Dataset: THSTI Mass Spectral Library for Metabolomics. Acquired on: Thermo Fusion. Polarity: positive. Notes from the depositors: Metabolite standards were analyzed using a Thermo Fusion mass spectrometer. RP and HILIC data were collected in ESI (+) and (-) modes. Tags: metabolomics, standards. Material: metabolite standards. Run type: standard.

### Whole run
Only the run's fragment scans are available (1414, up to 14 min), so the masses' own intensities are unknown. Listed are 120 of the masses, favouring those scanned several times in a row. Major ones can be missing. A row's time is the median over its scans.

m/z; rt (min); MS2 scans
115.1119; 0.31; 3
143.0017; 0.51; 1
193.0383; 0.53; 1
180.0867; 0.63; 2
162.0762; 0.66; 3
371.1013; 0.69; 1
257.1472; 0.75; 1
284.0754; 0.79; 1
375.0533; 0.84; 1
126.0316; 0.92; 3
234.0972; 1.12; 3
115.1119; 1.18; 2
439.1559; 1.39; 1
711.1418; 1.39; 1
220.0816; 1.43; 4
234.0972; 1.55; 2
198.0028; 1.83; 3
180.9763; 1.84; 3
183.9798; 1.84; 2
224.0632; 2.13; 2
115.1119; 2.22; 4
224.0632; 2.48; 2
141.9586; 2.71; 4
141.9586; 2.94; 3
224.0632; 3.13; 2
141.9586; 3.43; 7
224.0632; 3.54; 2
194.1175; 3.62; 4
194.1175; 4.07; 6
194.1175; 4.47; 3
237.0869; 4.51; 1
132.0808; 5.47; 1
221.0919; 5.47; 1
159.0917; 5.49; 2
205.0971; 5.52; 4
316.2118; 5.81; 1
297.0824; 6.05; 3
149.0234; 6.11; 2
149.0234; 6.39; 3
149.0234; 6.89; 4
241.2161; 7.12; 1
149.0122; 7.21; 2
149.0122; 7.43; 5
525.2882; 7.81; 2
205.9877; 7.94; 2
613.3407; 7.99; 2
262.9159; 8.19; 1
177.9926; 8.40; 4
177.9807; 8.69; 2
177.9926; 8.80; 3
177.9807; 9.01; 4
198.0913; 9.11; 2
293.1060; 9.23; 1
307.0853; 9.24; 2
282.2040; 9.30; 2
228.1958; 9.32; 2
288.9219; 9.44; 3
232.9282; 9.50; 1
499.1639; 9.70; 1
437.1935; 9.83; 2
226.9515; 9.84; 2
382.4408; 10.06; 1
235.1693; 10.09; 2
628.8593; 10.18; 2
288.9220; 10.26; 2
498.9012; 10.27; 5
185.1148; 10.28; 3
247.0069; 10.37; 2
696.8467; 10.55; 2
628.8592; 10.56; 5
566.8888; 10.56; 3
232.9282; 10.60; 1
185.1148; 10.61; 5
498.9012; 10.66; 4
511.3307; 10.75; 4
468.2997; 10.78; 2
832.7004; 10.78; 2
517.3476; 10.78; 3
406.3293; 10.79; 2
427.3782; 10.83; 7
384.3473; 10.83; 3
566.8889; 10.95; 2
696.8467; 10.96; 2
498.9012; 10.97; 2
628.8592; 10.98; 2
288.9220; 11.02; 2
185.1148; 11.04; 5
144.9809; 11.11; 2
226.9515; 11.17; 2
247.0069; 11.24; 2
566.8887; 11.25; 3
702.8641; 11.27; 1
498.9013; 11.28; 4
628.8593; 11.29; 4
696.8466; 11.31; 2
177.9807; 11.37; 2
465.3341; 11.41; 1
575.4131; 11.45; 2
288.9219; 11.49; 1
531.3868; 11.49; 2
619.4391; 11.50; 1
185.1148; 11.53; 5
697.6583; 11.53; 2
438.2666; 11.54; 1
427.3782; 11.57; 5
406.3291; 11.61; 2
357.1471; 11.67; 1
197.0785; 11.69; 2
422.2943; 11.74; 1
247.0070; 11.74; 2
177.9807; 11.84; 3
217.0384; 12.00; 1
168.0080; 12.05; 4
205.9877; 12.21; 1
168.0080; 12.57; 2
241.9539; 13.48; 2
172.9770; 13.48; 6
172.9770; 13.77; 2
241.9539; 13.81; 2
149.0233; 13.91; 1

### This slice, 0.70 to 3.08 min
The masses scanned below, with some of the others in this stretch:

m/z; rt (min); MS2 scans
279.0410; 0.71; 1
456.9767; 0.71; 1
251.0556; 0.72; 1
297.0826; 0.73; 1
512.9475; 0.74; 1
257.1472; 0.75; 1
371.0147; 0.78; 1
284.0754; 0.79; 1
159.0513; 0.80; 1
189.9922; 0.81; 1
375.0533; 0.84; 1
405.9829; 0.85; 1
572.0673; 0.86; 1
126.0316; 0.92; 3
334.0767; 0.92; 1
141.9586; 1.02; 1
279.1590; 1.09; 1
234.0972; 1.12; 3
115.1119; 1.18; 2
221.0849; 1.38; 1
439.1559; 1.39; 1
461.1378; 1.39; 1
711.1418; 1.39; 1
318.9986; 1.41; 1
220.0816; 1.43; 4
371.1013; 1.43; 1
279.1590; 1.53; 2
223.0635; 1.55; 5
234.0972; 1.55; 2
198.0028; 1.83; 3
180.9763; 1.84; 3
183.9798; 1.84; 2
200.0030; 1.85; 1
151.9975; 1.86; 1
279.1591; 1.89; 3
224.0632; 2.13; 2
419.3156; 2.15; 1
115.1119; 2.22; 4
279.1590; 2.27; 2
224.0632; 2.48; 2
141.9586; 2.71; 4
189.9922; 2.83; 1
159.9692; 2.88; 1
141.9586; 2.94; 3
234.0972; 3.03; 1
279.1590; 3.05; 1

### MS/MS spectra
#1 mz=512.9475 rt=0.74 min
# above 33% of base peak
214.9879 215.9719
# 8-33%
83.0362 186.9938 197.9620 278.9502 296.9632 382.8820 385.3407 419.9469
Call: Likely inorganic or metal-containing ion.

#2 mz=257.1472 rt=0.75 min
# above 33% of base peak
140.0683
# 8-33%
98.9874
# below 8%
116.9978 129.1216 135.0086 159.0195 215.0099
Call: Ion formula probably C10H22N2NaO4+.
Peak assignments:
  140.0683 = C5H11NNaO2+

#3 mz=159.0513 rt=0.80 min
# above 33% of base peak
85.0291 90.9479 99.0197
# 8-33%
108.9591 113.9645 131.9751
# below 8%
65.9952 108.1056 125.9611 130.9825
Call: C4H7N4O3+; most likely C4H6N4O3 as [M+H]+. No structure assigned.

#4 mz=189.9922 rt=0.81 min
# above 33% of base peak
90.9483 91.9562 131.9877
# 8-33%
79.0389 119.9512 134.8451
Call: Likely inorganic or metal-containing ion.

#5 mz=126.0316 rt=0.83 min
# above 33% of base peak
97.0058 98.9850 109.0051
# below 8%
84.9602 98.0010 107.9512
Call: Composition C2H9NO3P+; not identified further. Likely class: Organic phosphonic acids and derivatives.
Peak assignments:
  97.0058 = CH6O3P+ (loss of CH3N)
  109.0051 = C2H6O3P+ (loss of NH3)

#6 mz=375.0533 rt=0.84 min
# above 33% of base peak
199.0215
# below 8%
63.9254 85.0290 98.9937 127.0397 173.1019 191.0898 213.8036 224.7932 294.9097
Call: Ion formula probably C12H16NaO12+.
Peak assignments:
  85.0290 = C4H5O2+
  127.0397 = C6H7O3+
  199.0215 = C6H8NaO6+

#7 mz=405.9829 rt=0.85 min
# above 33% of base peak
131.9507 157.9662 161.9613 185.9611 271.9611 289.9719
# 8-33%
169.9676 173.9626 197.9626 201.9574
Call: Likely inorganic or metal-containing ion.

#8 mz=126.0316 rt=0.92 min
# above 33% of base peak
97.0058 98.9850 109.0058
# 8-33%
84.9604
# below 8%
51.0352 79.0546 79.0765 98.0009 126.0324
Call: Composition C2H9NO3P+; not identified further. Likely class: Organic phosphonic acids and derivatives.
Peak assignments:
  97.0058 = CH6O3P+ (loss of CH3N)
  109.0058 = C2H6O3P+ (loss of NH3)
  126.0324 = C2H9NO3P+ precursor

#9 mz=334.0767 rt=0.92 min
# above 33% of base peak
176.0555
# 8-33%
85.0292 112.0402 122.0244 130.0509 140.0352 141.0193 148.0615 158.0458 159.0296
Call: Composition C12H16NO10+; not identified further.
Peak assignments:
  85.0292 = C4H5O2+
  112.0402 = C5H6NO2+
  122.0244 = C6H4NO2+
  130.0509 = C5H8NO3+
  140.0352 = C6H6NO3+
  141.0193 = C6H5O4+
  148.0615 = C5H10NO4+
  158.0458 = C6H8NO4+
  159.0296 = C6H7O5+
  176.0555 = C6H10NO5+

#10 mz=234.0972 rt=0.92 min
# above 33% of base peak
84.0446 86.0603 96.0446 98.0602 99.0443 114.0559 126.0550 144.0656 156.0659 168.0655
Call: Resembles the [M+H-H2O]+ spectrum of N-Acetyl-D-Mannosamine (CC(O)=NC(C=O)C(O)C(O)C(O)CO, m/z 204.0866); the precursor differs by +CH2O. 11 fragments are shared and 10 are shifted. Ion formula C9H16NO6+. The scaffold is a hypothesis.
Peak assignments:
  84.0446 = C4H6NO+
  86.0603 = C4H8NO+
  96.0446 = C5H6NO+
  98.0602 = C5H8NO+
  99.0443 = C5H7O2+
  114.0559 = C5H8NO2+
  126.0550 = C6H8NO2+
  144.0656 = C6H10NO3+ (loss of C3H6O3)
  156.0659 = C7H10NO3+ (loss of C2H6O3)
  168.0655 = C8H10NO3+

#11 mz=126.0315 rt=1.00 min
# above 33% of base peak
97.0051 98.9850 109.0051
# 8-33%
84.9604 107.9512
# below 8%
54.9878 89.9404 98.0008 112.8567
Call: Composition C2H9NO3P+; not identified further. Likely class: Organic phosphonic acids and derivatives.
Peak assignments:
  97.0051 = CH6O3P+ (loss of CH3N)
  109.0051 = C2H6O3P+ (loss of NH3)

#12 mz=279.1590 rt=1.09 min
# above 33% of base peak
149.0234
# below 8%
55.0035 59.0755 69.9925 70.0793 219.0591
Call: C16H23O4+; most likely C16H22O4 as [M+H]+. No structure assigned. Likely class: Benzene and substituted derivatives.
Peak assignments:
  149.0234 = C8H5O3+

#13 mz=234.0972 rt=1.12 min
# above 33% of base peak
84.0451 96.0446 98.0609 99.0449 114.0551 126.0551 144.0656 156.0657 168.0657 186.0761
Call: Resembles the [M+H-H2O]+ spectrum of N-Acetyl-D-Mannosamine (CC(O)=NC(C=O)C(O)C(O)C(O)CO, m/z 204.0866); the precursor differs by +CH2O. (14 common, 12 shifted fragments) That gives C9H16NO6+. The scaffold is a hypothesis.
Peak assignments:
  84.0451 = C4H6NO+
  96.0446 = C5H6NO+
  98.0609 = C5H8NO+
  99.0449 = C5H7O2+
  114.0551 = C5H8NO2+
  126.0551 = C6H8NO2+
  144.0656 = C6H10NO3+ (loss of C3H6O3)
  156.0657 = C7H10NO3+ (loss of C2H6O3)
  168.0657 = C8H10NO3+
  186.0761 = C8H12NO4+ (loss of CH4O2)

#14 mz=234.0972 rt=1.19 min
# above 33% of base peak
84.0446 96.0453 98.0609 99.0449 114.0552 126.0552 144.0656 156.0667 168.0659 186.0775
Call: Composition C9H16NO6+; not identified further.
Peak assignments:
  84.0446 = C4H6NO+
  96.0453 = C5H6NO+
  98.0609 = C5H8NO+
  99.0449 = C5H7O2+
  114.0552 = C5H8NO2+
  126.0552 = C6H8NO2+
  144.0656 = C6H10NO3+ (loss of C3H6O3)
  156.0667 = C7H10NO3+ (loss of C2H6O3)
  168.0659 = C8H10NO3+
  186.0775 = C8H12NO4+ (loss of CH4O2)

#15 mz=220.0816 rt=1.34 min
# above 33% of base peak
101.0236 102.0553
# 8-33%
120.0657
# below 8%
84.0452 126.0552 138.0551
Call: O-succinyl-homoserine, C8H13NO6, [M+H]+, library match (level 2). SMILES NC(CCOC(=O)CCC(=O)O)C(=O)O Regioisomers cannot be ruled out by MS2. Class: Carboxylic acids and derivatives.
Peak assignments:
  84.0452 = C4H6NO+
  101.0236 = C4H5O3+ (*C(=O)CCC(=O)O)
  102.0553 = C4H8NO2+ (*CCC(N)C(=O)O)
  120.0657 = C4H10NO3+ (*OCCC(N)C(=O)O)
  126.0552 = C6H8NO2+ (loss of C2H6O4)
  138.0551 = C7H8NO2+

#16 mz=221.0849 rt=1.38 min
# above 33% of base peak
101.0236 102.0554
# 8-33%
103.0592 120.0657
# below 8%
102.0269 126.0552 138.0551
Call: [M+H]+ of C8H13NO6; best candidate, uncertain: O-succinyl-homoserine, NC(CCOC(=O)CCC(=O)O)C(=O)O. Likely class: Carboxylic acids and derivatives. What was isolated is the M+1 isotope of that ion.

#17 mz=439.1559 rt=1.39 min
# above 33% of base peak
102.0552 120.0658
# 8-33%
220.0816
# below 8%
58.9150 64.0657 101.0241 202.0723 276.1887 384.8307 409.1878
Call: Appears at about the same time as scan 15, and the two masses fit one molecule, C8H13NO6, as [M+H]+ there and [2M+H]+ here. So this ion is probably C16H27N2O12+.
Peak assignments:
  101.0241 = C4H5O3+
  102.0552 = C4H8NO2+
  120.0658 = C4H10NO3+
  202.0723 = C8H12NO5+
  220.0816 = C8H14NO6+

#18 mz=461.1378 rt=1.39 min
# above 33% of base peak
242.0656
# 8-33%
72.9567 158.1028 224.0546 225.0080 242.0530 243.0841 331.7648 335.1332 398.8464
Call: Appears at about the same time as scan 15, and together they fit one molecule, C8H13NO6, as [M+H]+ there and [2M+Na]+ here. That would make the ion C16H26N2NaO12+.

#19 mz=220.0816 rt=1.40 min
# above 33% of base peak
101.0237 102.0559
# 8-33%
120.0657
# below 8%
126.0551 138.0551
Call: Composition C8H14NO6+; not identified further. Likely class: Carboxylic acids and derivatives.
Peak assignments:
  101.0237 = C4H5O3+
  102.0559 = C4H8NO2+
  120.0657 = C4H10NO3+
  138.0551 = C7H8NO2+

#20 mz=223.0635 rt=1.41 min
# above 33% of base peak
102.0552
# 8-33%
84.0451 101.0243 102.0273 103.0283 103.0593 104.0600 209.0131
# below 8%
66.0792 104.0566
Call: No annotation.

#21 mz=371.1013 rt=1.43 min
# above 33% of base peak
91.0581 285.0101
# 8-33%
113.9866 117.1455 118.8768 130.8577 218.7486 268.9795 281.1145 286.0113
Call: Likely siloxane background ion.

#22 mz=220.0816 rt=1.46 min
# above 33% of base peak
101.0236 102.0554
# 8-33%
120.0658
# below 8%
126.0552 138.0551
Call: Tentative: O-succinyl-homoserine (C8H13NO6, [M+H]+), NC(CCOC(=O)CCC(=O)O)C(=O)O, or a close isomer. Compound class: Organic acids and derivatives / Carboxylic acids and derivatives.
Peak assignments:
  101.0236 = C4H5O3+
  102.0554 = C4H8NO2+
  120.0658 = C4H10NO3+

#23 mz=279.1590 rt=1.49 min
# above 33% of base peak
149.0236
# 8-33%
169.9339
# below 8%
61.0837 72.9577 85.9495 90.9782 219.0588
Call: C16H23O4+; most likely C16H22O4 as [M+H]+. No structure assigned. Likely class: Benzene and substituted derivatives.
Peak assignments:
  149.0236 = C8H5O3+

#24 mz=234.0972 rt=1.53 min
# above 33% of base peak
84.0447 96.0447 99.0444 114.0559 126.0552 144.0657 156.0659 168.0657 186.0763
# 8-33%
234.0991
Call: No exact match. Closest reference: N-Acetyl-D-Mannosamine, CC(O)=NC(C=O)C(O)C(O)C(O)CO ([M+H-H2O]+ 204.0866), shifted by +30.0106 (+CH2O). 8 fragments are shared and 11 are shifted. That gives C9H16NO6+. The link is tentative.
Peak assignments:
  84.0447 = C4H6NO+
  96.0447 = C5H6NO+
  99.0444 = C5H7O2+
  114.0559 = C5H8NO2+
  126.0552 = C6H8NO2+
  144.0657 = C6H10NO3+ (loss of C3H6O3)
  156.0659 = C7H10NO3+ (loss of C2H6O3)
  168.0657 = C8H10NO3+
  186.0763 = C8H12NO4+ (loss of CH4O2)
  234.0991 = C9H16NO6+ precursor

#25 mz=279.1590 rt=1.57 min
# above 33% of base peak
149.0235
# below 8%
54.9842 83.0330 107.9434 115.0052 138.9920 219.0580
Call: C16H23O4+; most likely C16H22O4 as [M+H]+. No structure assigned. Likely class: Benzene and substituted derivatives.
Peak assignments:
  149.0235 = C8H5O3+

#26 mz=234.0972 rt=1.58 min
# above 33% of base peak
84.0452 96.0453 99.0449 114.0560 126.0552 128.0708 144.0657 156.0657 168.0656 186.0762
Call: Composition C9H16NO6+; not identified further.
Peak assignments:
  84.0452 = C4H6NO+
  96.0453 = C5H6NO+
  99.0449 = C5H7O2+
  114.0560 = C5H8NO2+
  126.0552 = C6H8NO2+
  128.0708 = C6H10NO2+
  144.0657 = C6H10NO3+ (loss of C3H6O3)
  156.0657 = C7H10NO3+ (loss of C2H6O3)
  168.0656 = C8H10NO3+
  186.0762 = C8H12NO4+ (loss of CH4O2)

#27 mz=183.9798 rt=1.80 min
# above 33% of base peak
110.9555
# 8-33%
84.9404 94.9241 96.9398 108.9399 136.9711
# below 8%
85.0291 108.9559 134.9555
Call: Likely inorganic or metal-containing ion.

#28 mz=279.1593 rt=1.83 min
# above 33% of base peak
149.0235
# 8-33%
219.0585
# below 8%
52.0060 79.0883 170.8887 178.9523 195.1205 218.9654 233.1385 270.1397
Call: C16H23O4+; most likely C16H22O4 as [M+H]+. No structure assigned. Likely class: Benzene and substituted derivatives.
Peak assignments:
  149.0235 = C8H5O3+

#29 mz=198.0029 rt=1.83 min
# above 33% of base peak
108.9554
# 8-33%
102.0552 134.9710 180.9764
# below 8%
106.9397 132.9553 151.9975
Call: Likely inorganic or metal-containing ion.

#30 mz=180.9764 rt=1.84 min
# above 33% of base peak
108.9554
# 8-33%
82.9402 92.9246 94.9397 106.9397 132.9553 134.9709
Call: Likely inorganic or metal-containing ion.

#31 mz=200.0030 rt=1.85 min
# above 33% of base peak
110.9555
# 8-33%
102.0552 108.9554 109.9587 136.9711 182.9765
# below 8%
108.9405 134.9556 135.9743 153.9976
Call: Likely inorganic or metal-containing ion.

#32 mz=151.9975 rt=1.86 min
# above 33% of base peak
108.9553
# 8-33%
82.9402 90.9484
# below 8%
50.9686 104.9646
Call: Likely inorganic or metal-containing ion.

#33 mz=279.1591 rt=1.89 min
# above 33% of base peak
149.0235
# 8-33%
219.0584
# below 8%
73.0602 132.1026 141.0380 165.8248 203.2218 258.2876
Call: C16H23O4+; most likely C16H22O4 as [M+H]+. No structure assigned. Likely class: Benzene and substituted derivatives.
Peak assignments:
  149.0235 = C8H5O3+

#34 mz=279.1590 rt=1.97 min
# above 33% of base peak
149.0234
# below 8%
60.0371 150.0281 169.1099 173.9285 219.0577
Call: C16H23O4+; most likely C16H22O4 as [M+H]+. No structure assigned. Likely class: Benzene and substituted derivatives.
Peak assignments:
  149.0234 = C8H5O3+

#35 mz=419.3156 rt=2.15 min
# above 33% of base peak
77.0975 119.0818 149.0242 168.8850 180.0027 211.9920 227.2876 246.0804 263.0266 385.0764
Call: Ion formula probably C26H43O4+. Much of the strong signal is not assigned to this ion.

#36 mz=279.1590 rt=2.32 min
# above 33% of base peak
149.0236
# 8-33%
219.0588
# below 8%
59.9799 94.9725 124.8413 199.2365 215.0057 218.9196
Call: C16H23O4+; most likely C16H22O4 as [M+H]+. No structure assigned. Likely class: Benzene and substituted derivatives.
Peak assignments:
  149.0236 = C8H5O3+

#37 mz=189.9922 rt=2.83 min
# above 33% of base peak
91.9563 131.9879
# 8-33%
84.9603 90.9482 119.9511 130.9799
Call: Likely inorganic or metal-containing ion.

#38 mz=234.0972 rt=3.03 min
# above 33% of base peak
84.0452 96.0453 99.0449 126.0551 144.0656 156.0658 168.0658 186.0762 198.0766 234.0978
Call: Composition C9H16NO6+; not identified further.
Peak assignments:
  84.0452 = C4H6NO+
  96.0453 = C5H6NO+
  99.0449 = C5H7O2+
  126.0551 = C6H8NO2+
  144.0656 = C6H10NO3+ (loss of C3H6O3)
  156.0658 = C7H10NO3+ (loss of C2H6O3)
  168.0658 = C8H10NO3+
  186.0762 = C8H12NO4+ (loss of CH4O2)
  198.0766 = C9H12NO4+ (loss of 2 H2O)
  234.0978 = C9H16NO6+ precursor

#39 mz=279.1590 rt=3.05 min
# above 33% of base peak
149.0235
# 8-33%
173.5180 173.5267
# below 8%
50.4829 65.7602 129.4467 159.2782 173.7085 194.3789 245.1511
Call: C16H23O4+; most likely C16H22O4 as [M+H]+. No structure assigned. Likely class: Benzene and substituted derivatives.
Peak assignments:
  149.0235 = C8H5O3+
Chance of each structure for C16H22O4 [M+H]+:
  0.30 Dibutyl phthalate, CCCCOC(=O)c1ccccc1C(=O)OCCCC
  0.07 Diisobutyl phthalate, CC(C)COC(=O)c1ccccc1C(=O)OCC(C)C
  0.06 Octyl hydrogen phthalate, CCCCCCCCOC(=O)c1ccccc1C(=O)O
  0.57 something else

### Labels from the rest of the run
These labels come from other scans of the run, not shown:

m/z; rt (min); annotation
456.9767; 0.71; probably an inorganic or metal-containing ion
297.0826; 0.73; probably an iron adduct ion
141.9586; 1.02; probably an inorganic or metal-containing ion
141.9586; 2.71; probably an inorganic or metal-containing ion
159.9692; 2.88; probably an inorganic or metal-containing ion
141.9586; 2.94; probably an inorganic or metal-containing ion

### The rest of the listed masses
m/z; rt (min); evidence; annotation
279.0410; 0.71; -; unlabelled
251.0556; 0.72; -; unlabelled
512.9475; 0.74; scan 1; probably an inorganic or metal-containing ion
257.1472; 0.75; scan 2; tentatively C10H22N2NaO4+
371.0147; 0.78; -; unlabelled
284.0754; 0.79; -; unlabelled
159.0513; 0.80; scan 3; probably C4H6N4O3 [M+H]+
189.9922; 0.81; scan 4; probably an inorganic or metal-containing ion
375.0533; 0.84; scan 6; tentatively C12H16NaO12+
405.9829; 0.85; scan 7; probably an inorganic or metal-containing ion
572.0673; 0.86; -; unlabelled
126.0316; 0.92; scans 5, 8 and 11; C2H9NO3P+
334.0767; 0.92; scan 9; C12H16NO10+
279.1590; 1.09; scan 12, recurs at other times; probably C16H22O4 [M+H]+ (perhaps background, or a peak's tail)
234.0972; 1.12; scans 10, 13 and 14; C9H16NO6+
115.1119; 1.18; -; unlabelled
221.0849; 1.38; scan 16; perhaps an isotope peak of C8H14NO6+
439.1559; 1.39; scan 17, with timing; probably [2M+H]+ of the molecule that gives 220.0816 (putatively O-succinyl-homoserine)
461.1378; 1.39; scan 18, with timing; probably [2M+Na]+ of the molecule that gives 220.0816 (putatively O-succinyl-homoserine)
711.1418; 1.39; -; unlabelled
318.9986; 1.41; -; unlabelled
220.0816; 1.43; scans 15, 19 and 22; putatively O-succinyl-homoserine, C8H13NO6 [M+H]+
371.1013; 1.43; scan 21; probably a siloxane background ion
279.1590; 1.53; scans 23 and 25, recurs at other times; probably C16H22O4 [M+H]+ (perhaps background, or a peak's tail)
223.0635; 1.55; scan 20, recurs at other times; unlabelled (perhaps background, or a peak's tail)
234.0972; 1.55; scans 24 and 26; C9H16NO6+
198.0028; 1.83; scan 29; probably an inorganic or metal-containing ion
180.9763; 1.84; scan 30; probably an inorganic or metal-containing ion
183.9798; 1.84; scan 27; probably an inorganic or metal-containing ion
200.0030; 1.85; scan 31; probably an inorganic or metal-containing ion
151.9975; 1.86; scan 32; probably an inorganic or metal-containing ion
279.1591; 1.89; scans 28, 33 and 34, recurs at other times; probably C16H22O4 [M+H]+ (perhaps background, or a peak's tail)
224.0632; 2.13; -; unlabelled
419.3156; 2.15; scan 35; tentatively C26H43O4+ (the spectrum may be mixed)
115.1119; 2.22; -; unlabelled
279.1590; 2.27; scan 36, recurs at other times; probably C16H22O4 [M+H]+ (perhaps background, or a peak's tail)
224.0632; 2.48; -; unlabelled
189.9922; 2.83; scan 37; probably an inorganic or metal-containing ion
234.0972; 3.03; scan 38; C9H16NO6+
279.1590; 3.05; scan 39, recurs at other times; probably C16H22O4 [M+H]+ (perhaps background, or a peak's tail)

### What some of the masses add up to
- At 1.43 min, 3 masses probably come from one molecule, putatively O-succinyl-homoserine (C8H13NO6): 220.0816 [M+H]+, 439.1559 [2M+H]+ and 461.1378 [2M+Na]+.